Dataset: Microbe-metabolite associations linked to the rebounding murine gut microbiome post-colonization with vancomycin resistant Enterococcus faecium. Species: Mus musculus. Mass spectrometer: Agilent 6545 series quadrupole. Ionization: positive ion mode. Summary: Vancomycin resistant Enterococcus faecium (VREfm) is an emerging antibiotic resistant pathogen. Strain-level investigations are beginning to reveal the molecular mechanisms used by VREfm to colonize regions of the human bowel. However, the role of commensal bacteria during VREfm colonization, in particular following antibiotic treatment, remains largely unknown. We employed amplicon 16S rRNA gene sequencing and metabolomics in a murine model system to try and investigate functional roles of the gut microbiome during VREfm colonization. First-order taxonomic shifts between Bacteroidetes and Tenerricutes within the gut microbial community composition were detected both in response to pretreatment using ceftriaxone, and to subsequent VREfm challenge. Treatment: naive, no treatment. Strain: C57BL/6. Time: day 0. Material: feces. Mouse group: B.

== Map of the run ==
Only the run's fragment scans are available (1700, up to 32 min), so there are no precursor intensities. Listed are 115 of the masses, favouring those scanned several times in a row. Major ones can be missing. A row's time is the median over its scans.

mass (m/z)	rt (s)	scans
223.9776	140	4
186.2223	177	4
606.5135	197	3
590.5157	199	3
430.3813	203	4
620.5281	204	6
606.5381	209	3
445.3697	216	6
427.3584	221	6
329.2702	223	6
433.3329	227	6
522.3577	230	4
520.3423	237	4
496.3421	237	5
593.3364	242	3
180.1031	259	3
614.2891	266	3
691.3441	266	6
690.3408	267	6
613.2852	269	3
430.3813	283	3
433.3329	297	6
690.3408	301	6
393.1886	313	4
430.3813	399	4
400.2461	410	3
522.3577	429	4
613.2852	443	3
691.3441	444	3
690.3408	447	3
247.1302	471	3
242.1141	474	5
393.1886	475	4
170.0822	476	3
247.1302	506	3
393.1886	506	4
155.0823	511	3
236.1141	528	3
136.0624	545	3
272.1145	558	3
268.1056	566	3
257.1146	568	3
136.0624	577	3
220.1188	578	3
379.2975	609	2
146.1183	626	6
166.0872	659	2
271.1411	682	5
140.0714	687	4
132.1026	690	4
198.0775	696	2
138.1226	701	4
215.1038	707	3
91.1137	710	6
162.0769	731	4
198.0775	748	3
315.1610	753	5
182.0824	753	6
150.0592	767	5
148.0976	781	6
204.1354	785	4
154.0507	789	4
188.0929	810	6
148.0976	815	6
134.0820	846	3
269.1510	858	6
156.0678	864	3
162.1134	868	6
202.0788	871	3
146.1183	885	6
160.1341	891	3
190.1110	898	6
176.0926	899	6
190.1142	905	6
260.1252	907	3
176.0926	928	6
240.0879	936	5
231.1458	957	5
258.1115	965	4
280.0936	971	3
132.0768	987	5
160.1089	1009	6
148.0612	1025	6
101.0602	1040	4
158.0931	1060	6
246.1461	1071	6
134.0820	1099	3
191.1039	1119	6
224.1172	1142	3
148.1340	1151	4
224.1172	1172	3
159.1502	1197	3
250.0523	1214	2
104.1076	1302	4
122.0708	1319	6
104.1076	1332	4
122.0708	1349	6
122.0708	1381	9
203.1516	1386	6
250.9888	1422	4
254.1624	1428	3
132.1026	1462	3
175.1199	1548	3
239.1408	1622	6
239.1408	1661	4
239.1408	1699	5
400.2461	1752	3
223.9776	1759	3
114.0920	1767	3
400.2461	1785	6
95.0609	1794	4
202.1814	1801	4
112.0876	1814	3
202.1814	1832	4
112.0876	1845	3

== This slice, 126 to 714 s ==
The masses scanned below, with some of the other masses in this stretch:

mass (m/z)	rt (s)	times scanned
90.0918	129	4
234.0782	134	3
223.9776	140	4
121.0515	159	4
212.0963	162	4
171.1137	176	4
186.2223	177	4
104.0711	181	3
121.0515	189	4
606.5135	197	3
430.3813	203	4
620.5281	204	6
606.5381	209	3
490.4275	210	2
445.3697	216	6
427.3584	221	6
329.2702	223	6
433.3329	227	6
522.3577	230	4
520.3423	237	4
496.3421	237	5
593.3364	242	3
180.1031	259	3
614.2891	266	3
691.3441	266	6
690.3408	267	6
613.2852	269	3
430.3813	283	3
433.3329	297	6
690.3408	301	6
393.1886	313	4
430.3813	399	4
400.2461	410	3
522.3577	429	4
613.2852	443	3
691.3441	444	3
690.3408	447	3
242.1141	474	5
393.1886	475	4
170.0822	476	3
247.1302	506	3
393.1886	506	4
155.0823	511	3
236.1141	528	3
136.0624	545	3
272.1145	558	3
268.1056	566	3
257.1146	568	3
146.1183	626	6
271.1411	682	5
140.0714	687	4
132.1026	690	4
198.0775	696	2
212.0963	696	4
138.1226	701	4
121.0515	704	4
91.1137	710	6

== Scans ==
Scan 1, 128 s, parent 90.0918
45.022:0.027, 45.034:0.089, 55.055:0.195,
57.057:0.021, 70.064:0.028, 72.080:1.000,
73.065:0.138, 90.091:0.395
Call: Ion C4H12NO+, likely [M+H]+ of C4H11NO; structure open.
Peaks:
90.091 C4H12NO+ (precursor)
73.065 C4H9O+ loss of NH3
72.080 C4H10N+ loss of H2O
55.055 C4H7+ loss of H2O + NH3
45.034 C2H5O+ loss of C2H7N
Chance of each structure for C4H11NO [M+H]+:
Dimethylethanolamine, CN(C)CCO: 40%
4-Amino-1-butanol, NCCCCO: 9%
3-aminobutan-2-ol, CC(N)C(C)O: 4%
not listed: 47%

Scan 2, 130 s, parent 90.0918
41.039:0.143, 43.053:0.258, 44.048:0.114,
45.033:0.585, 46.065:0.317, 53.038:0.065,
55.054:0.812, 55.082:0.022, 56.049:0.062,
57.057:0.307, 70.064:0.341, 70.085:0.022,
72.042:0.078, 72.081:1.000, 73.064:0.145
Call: Composition C4H12NO+; not identified further.
Peaks:
73.064 C4H9O+ loss of NH3
72.081 C4H10N+ loss of H2O
56.049 C3H6N+
55.054 C4H7+ loss of H2O + NH3
46.065 C2H8N+ loss of C2H4O
45.033 C2H5O+ loss of C2H7N
44.048 C2H6N+ loss of C2H6O
43.053 C3H7+ loss of CH5NO
41.039 C3H5+

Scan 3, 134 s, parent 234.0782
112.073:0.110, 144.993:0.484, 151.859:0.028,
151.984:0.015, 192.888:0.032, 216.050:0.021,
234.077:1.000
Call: Ion C7H17NNaO4S+, likely [M+Na]+ of C7H17NO4S; structure open. Likely class: Organic sulfonic acids and derivatives.
Peaks:
234.077 C7H17NNaO4S+ (precursor)
144.993 C3H6NaO3S+ loss of C4H11NO
112.073 C4H11NNaO+
Chance of each structure for C7H17NO4S [M+Na]+:
C[N+](C)(CCO)CCCS(=O)(=O)[O-]: 32%
not listed: 68%

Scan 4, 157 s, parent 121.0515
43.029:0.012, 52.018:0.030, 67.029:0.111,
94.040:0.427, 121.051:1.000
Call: Level 2: Purine | C5H4N4 | [M+H]+ | c1ncc2nc[nH]c2n1 A positional isomer or stereoisomer could give the same spectrum. Compound class: Organoheterocyclic compounds > Imidazopyrimidines.
Peaks:
121.051 C5H5N4+ (precursor)
94.040 C4H4N3+ loss of HCN
67.029 C3H3N2+ loss of C2H2N2
52.018 C3H2N+ loss of C2H3N3

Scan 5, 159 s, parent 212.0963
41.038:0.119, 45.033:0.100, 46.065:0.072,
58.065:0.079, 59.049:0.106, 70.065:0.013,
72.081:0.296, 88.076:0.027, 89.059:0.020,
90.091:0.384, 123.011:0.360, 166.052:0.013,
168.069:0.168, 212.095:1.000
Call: Composition C7H18NO4S+; not identified further. Likely class: Organic sulfonic acids and derivatives.
Peaks:
212.095 C7H18NO4S+ (precursor)
168.069 C5H14NO3S+ loss of C2H4O
123.011 C3H7O3S+ loss of C4H11NO
90.091 C4H12NO+
89.059 C4H9O2+
88.076 C4H10NO+
72.081 C4H10N+
59.049 C3H7O+
58.065 C3H8N+
46.065 C2H8N+
45.033 C2H5O+
41.038 C3H5+

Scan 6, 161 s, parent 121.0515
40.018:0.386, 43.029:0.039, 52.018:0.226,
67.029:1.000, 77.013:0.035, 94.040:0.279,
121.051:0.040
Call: [M+H]+ of Purine (C5H4N4); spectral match. c1ncc2nc[nH]c2n1.
Peaks:
121.051 C5H5N4+ (precursor)
94.040 C4H4N3+ loss of HCN
67.029 C3H3N2+ loss of C2H2N2
52.018 C3H2N+ loss of C2H3N3
40.018 C2H2N+ loss of C3H3N3

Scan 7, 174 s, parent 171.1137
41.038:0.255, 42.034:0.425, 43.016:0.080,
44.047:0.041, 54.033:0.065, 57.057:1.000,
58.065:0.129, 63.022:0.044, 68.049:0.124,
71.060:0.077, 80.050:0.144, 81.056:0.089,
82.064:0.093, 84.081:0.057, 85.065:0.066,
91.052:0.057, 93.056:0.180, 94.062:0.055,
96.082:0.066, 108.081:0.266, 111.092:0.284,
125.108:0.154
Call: Ion C8H15N2O2+, likely [M+H]+ of C8H14N2O2; structure open.
Peaks:
125.108 C7H13N2+ loss of CH2O2
111.092 C6H11N2+ loss of C2H4O2
108.081 C7H10N+ loss of CH5NO2
85.065 C5H9O+ loss of C3H6N2O
84.081 C5H10N+ loss of C3H5NO2
80.050 C5H6N+ loss of C3H9NO2
71.060 C3H7N2+
68.049 C4H6N+
63.022 C5H3+
58.065 C3H8N+
54.033 C3H4N+
42.034 C2H4N+
41.038 C3H5+

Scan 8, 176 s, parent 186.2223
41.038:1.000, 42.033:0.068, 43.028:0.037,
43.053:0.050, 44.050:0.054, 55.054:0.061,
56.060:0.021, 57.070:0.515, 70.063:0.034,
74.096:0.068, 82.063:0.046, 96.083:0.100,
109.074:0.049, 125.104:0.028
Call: Composition C12H28N+; not identified further.
Peaks:
74.096 C4H12N+
57.070 C4H9+
55.054 C4H7+
44.050 C2H6N+
41.038 C3H5+

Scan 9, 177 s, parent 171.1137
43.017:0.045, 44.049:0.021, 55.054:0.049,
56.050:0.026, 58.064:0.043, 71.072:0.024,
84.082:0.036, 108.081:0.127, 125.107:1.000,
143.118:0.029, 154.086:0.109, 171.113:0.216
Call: Composition C8H15N2O2+; not identified further. Likely class: Carboxylic acids and derivatives.
Peaks:
171.113 C8H15N2O2+ (precursor)
154.086 C8H12NO2+ loss of NH3
125.107 C7H13N2+ loss of CH2O2
108.081 C7H10N+ loss of CH5NO2
58.064 C3H8N+
55.054 C4H7+
43.017 C2H3O+

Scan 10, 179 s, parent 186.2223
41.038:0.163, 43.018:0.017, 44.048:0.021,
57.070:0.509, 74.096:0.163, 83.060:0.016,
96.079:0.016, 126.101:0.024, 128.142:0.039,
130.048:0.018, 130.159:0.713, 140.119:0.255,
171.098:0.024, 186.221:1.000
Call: Composition C12H28N+; not identified further.
Peaks:
186.221 C12H28N+ (precursor)
130.159 C8H20N+ loss of C4H8
128.142 C8H18N+ loss of C4H10
74.096 C4H12N+
57.070 C4H9+
41.038 C3H5+

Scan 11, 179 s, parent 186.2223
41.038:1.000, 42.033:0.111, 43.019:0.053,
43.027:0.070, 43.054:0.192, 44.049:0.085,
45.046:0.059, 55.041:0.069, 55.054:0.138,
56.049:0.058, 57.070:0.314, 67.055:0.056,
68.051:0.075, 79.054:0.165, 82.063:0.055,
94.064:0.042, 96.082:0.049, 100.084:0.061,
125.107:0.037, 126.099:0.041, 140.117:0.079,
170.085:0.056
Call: Composition C12H28N+; not identified further.
Peaks:
57.070 C4H9+
55.054 C4H7+
44.049 C2H6N+
43.054 C3H7+
41.038 C3H5+

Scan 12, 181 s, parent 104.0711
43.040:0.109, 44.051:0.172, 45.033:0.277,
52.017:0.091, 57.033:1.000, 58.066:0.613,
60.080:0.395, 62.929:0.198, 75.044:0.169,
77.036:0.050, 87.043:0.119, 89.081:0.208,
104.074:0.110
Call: Ion C4H10NO2+, likely [M+H]+ of C4H9NO2; structure open.
Peaks:
87.043 C4H7O2+ loss of NH3
75.044 C3H7O2+ loss of CH3N
60.080 C3H10N+ loss of CO2
58.066 C3H8N+ loss of CH2O2
57.033 C3H5O+ loss of CH5NO
45.033 C2H5O+ loss of C2H5NO
Chance of each structure:
3-aminoisobutanoic acid, CC(CN)C(=O)O as [M+H]+: 10%
carboxy(trimethyl)azanium, C[N+](C)(C)C(=O)O as [M]+: 6%
gamma-Aminobutyric acid, NCCCC(=O)O as [M+H]+: 4%
not listed: 80%

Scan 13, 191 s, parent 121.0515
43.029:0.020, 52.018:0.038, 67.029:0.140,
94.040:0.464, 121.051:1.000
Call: Putatively Purine (C5H4N4, [M+H]+): c1ncc2nc[nH]c2n1.
Peaks:
121.051 C5H5N4+ (precursor)
94.040 C4H4N3+ loss of HCN
67.029 C3H3N2+ loss of C2H2N2
52.018 C3H2N+ loss of C2H3N3

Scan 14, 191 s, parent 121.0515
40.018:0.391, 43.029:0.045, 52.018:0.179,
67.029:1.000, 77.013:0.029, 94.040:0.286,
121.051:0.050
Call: Neutral formula C5H4N4 ([M+H]+); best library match Purine, SMILES c1ncc2nc[nH]c2n1.
Peaks:
121.051 C5H5N4+ (precursor)
94.040 C4H4N3+ loss of HCN
67.029 C3H3N2+ loss of C2H2N2
52.018 C3H2N+ loss of C2H3N3
40.018 C2H2N+ loss of C3H3N3

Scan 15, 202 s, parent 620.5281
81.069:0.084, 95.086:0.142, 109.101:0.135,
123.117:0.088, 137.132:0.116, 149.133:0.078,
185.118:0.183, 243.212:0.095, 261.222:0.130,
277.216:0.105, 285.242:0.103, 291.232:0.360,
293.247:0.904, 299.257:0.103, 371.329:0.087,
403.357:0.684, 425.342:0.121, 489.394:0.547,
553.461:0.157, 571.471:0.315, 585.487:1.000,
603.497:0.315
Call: Ion C38H70NO5+, likely [M+NH4]+ of C38H66O5; structure open.
Peaks:
603.497 C38H67O5+ loss of NH3
585.487 C38H65O4+ loss of H2O + NH3
571.471 C37H63O4+
553.461 C37H61O3+
489.394 C31H53O4+
403.357 C27H47O2+
299.257 C18H35O3+
293.247 C19H33O2+
291.232 C19H31O2+
285.242 C17H33O3+
277.216 C18H29O2+
185.118 C10H17O3+
149.133 C11H17+
137.132 C10H17+
123.117 C9H15+
109.101 C8H13+
95.086 C7H11+
81.069 C6H9+

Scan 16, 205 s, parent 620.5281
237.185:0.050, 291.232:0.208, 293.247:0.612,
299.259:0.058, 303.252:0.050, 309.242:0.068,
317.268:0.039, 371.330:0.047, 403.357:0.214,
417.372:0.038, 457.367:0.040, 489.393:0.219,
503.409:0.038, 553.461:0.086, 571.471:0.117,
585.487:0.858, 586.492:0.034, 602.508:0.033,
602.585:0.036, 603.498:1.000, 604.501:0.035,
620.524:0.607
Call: Ion C38H70NO5+, likely [M+NH4]+ of C38H66O5; structure open.
Peaks:
620.524 C38H70NO5+ (precursor)
603.498 C38H67O5+ loss of NH3
585.487 C38H65O4+ loss of H2O + NH3
571.471 C37H63O4+
553.461 C37H61O3+
489.393 C31H53O4+
403.357 C27H47O2+
371.330 C26H43O+
309.242 C19H33O3+
303.252 C17H35O4+
293.247 C19H33O2+
237.185 C15H25O2+

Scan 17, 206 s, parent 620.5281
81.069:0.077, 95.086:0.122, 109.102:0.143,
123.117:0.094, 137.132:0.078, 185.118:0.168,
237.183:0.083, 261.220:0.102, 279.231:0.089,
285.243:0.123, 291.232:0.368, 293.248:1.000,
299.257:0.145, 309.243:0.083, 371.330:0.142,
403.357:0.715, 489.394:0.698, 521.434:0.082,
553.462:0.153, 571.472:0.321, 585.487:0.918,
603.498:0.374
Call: Ion C38H70NO5+, likely [M+NH4]+ of C38H66O5; structure open.
Peaks:
603.498 C38H67O5+ loss of NH3
585.487 C38H65O4+ loss of H2O + NH3
521.434 C36H57O2+
489.394 C31H53O4+
403.357 C27H47O2+
371.330 C26H43O+
299.257 C18H35O3+
293.248 C19H33O2+
285.243 C17H33O3+
279.231 C18H31O2+
261.220 C18H29O+
137.132 C10H17+
123.117 C9H15+
109.102 C8H13+
95.086 C7H11+
81.069 C6H9+

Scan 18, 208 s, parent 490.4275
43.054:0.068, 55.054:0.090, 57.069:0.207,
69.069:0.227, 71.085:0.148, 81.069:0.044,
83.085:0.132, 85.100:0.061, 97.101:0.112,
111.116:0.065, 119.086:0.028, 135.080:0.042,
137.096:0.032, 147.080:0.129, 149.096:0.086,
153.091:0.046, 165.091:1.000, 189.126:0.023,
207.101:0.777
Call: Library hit: alpha-TOCHOPHERYL ACETATE; C31H52O3; [M+NH4]+; CC(=O)Oc1c(C)c(C)c2c(c1C)CCC(C)(CCCC(C)CCCC(C)CCCC(C)C)O2. Branching and double-bond position are not determined by this spectrum.
Peaks:
207.101 C12H15O3+
165.091 C10H13O2+
153.091 C9H13O2+
149.096 C10H13O+
147.080 C10H11O+
137.096 C9H13O+
135.080 C9H11O+
119.086 C9H11+
111.116 C8H15+
97.101 C7H13+
85.100 C6H13+
83.085 C6H11+
81.069 C6H9+
71.085 C5H11+
69.069 C5H9+
57.069 C4H9+
55.054 C4H7+

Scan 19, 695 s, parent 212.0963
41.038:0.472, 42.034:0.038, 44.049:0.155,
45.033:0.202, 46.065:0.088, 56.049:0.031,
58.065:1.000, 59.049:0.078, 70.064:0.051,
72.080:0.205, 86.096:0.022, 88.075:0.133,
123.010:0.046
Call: Likely C[N+](C)(CCO)CCCS(=O)(=O)[O-] (C7H18NO4S, [M]+). Likely class: Organic sulfonic acids and derivatives.
Peaks:
123.010 C3H7O3S+ loss of C4H11NO
88.075 C4H10NO+
72.080 C4H10N+
70.064 C4H8N+
59.049 C3H7O+
58.065 C3H8N+ dimethyliminium
46.065 C2H8N+
45.033 C2H5O+
44.049 C2H6N+
41.038 C3H5+
Chance of each structure for C7H17NO4S [M]+:
C[N+](C)(CCO)CCCS(=O)(=O)[O-]: 81%
not listed: 19%

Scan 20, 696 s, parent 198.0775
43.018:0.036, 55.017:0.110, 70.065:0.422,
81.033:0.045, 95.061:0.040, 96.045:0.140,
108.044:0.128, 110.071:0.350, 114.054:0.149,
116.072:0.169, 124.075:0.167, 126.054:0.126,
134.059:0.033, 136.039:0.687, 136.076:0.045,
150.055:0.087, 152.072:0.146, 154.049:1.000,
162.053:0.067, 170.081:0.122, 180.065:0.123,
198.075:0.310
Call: Composition C9H12NO4+; not identified further. This scan alone may not settle the call.
Peaks:
198.075 C9H12NO4+ (precursor)
180.065 C9H10NO3+ loss of H2O
170.081 C8H12NO3+ loss of CO
154.049 C7H8NO3+ loss of C2H4O
150.055 C8H8NO2+ loss of CH4O2
136.076 C8H10NO+ loss of CH2O3
136.039 C7H6NO2+ loss of C2H6O2
126.054 C6H8NO2+ loss of C3H4O2
124.075 C7H10NO+ loss of C2H2O3
114.054 C5H8NO2+ loss of C4H4O2
108.044 C6H6NO+ loss of C3H6O3
96.045 C5H6NO+
81.033 C5H5O+
70.065 C4H8N+
55.017 C3H3O+
Chance of each structure for C9H11NO4 [M+H]+:
alapyridaine, CC(C(=O)[O-])[n+]1cc(O)ccc1CO: 10%
CC(O)C(C(=O)O)n1ccc(=O)cc1 (in silico): 3%
not listed: 87%

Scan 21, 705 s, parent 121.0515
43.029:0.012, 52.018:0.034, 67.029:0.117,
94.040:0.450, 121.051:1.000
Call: Likely Purine, c1ncc2nc[nH]c2n1 (C5H4N4, [M+H]+).
Peaks:
121.051 C5H5N4+ (precursor)
94.040 C4H4N3+ loss of HCN
67.029 C3H3N2+ loss of C2H2N2
52.018 C3H2N+ loss of C2H3N3
Chance of each structure for C5H4N4 [M+H]+:
Purine, c1ncc2nc[nH]c2n1: 86%
not listed: 14%

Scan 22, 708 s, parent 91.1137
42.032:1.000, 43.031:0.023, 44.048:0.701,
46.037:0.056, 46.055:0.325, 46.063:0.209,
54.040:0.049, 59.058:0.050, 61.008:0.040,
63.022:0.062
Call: Neutral losses: C2H7N to 46.055.

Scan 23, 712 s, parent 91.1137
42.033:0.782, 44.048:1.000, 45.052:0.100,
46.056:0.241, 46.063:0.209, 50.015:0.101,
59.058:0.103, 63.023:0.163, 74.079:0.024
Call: Neutral losses: C2H7N to 46.056.

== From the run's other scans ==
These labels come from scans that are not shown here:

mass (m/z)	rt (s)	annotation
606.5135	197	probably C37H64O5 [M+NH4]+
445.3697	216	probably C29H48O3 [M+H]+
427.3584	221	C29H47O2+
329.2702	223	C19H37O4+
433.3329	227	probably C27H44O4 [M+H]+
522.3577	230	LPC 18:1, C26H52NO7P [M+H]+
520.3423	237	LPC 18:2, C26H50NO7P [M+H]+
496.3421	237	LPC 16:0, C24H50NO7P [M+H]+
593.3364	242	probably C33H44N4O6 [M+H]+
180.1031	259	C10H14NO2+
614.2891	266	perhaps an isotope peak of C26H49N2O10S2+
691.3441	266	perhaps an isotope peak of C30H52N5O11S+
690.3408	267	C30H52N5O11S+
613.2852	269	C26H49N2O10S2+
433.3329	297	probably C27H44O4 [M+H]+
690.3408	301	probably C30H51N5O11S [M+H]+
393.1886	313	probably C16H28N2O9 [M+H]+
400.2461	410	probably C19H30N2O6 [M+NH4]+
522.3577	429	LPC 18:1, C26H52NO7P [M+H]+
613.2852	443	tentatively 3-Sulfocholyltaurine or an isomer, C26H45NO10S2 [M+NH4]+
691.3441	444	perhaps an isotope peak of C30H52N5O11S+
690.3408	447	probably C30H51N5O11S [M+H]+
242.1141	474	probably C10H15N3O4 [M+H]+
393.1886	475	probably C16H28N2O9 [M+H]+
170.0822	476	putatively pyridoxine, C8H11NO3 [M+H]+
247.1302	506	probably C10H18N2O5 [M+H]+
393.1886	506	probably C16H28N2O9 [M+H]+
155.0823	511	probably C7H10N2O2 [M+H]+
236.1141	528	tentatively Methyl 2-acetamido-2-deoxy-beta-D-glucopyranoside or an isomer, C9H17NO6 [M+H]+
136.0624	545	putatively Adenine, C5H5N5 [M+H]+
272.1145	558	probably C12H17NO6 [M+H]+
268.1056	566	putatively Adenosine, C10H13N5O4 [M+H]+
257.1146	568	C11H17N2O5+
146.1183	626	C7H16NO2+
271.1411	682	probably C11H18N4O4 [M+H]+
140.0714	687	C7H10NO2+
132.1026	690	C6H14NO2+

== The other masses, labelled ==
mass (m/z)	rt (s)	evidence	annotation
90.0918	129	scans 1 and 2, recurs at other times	probably C4H11NO [M+H]+ (perhaps background, or a peak's tail)
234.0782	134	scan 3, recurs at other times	probably C7H17NO4S [M+Na]+ (perhaps background, or a peak's tail)
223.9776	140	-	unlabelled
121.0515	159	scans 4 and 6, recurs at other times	putatively Purine, C5H4N4 [M+H]+ (perhaps background, or a peak's tail)
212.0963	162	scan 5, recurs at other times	C7H18NO4S+ (perhaps background, or a peak's tail)
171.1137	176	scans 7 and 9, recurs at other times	probably C8H14N2O2 [M+H]+ (perhaps background, or a peak's tail)
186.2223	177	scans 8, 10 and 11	C12H28N+
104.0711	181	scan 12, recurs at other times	probably C4H9NO2 [M+H]+ (perhaps background, or a peak's tail)
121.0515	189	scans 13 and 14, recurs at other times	putatively Purine, C5H4N4 [M+H]+ (perhaps background, or a peak's tail)
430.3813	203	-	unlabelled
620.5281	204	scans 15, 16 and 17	probably C38H66O5 [M+NH4]+
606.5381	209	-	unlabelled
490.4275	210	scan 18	putatively alpha-TOCHOPHERYL ACETATE or an isomer, C31H52O3 [M+NH4]+
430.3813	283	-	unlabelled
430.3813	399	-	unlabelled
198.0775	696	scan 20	probably C9H12NO4+
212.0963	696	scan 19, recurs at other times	likely C[N+](C)(CCO)CCCS(=O)(=O)[O-], C7H18NO4S [M]+, usually a lab contaminant (perhaps background, or a peak's tail)
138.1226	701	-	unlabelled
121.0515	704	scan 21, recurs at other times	likely Purine, C5H4N4 [M+H]+ (perhaps background, or a peak's tail)
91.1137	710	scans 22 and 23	unlabelled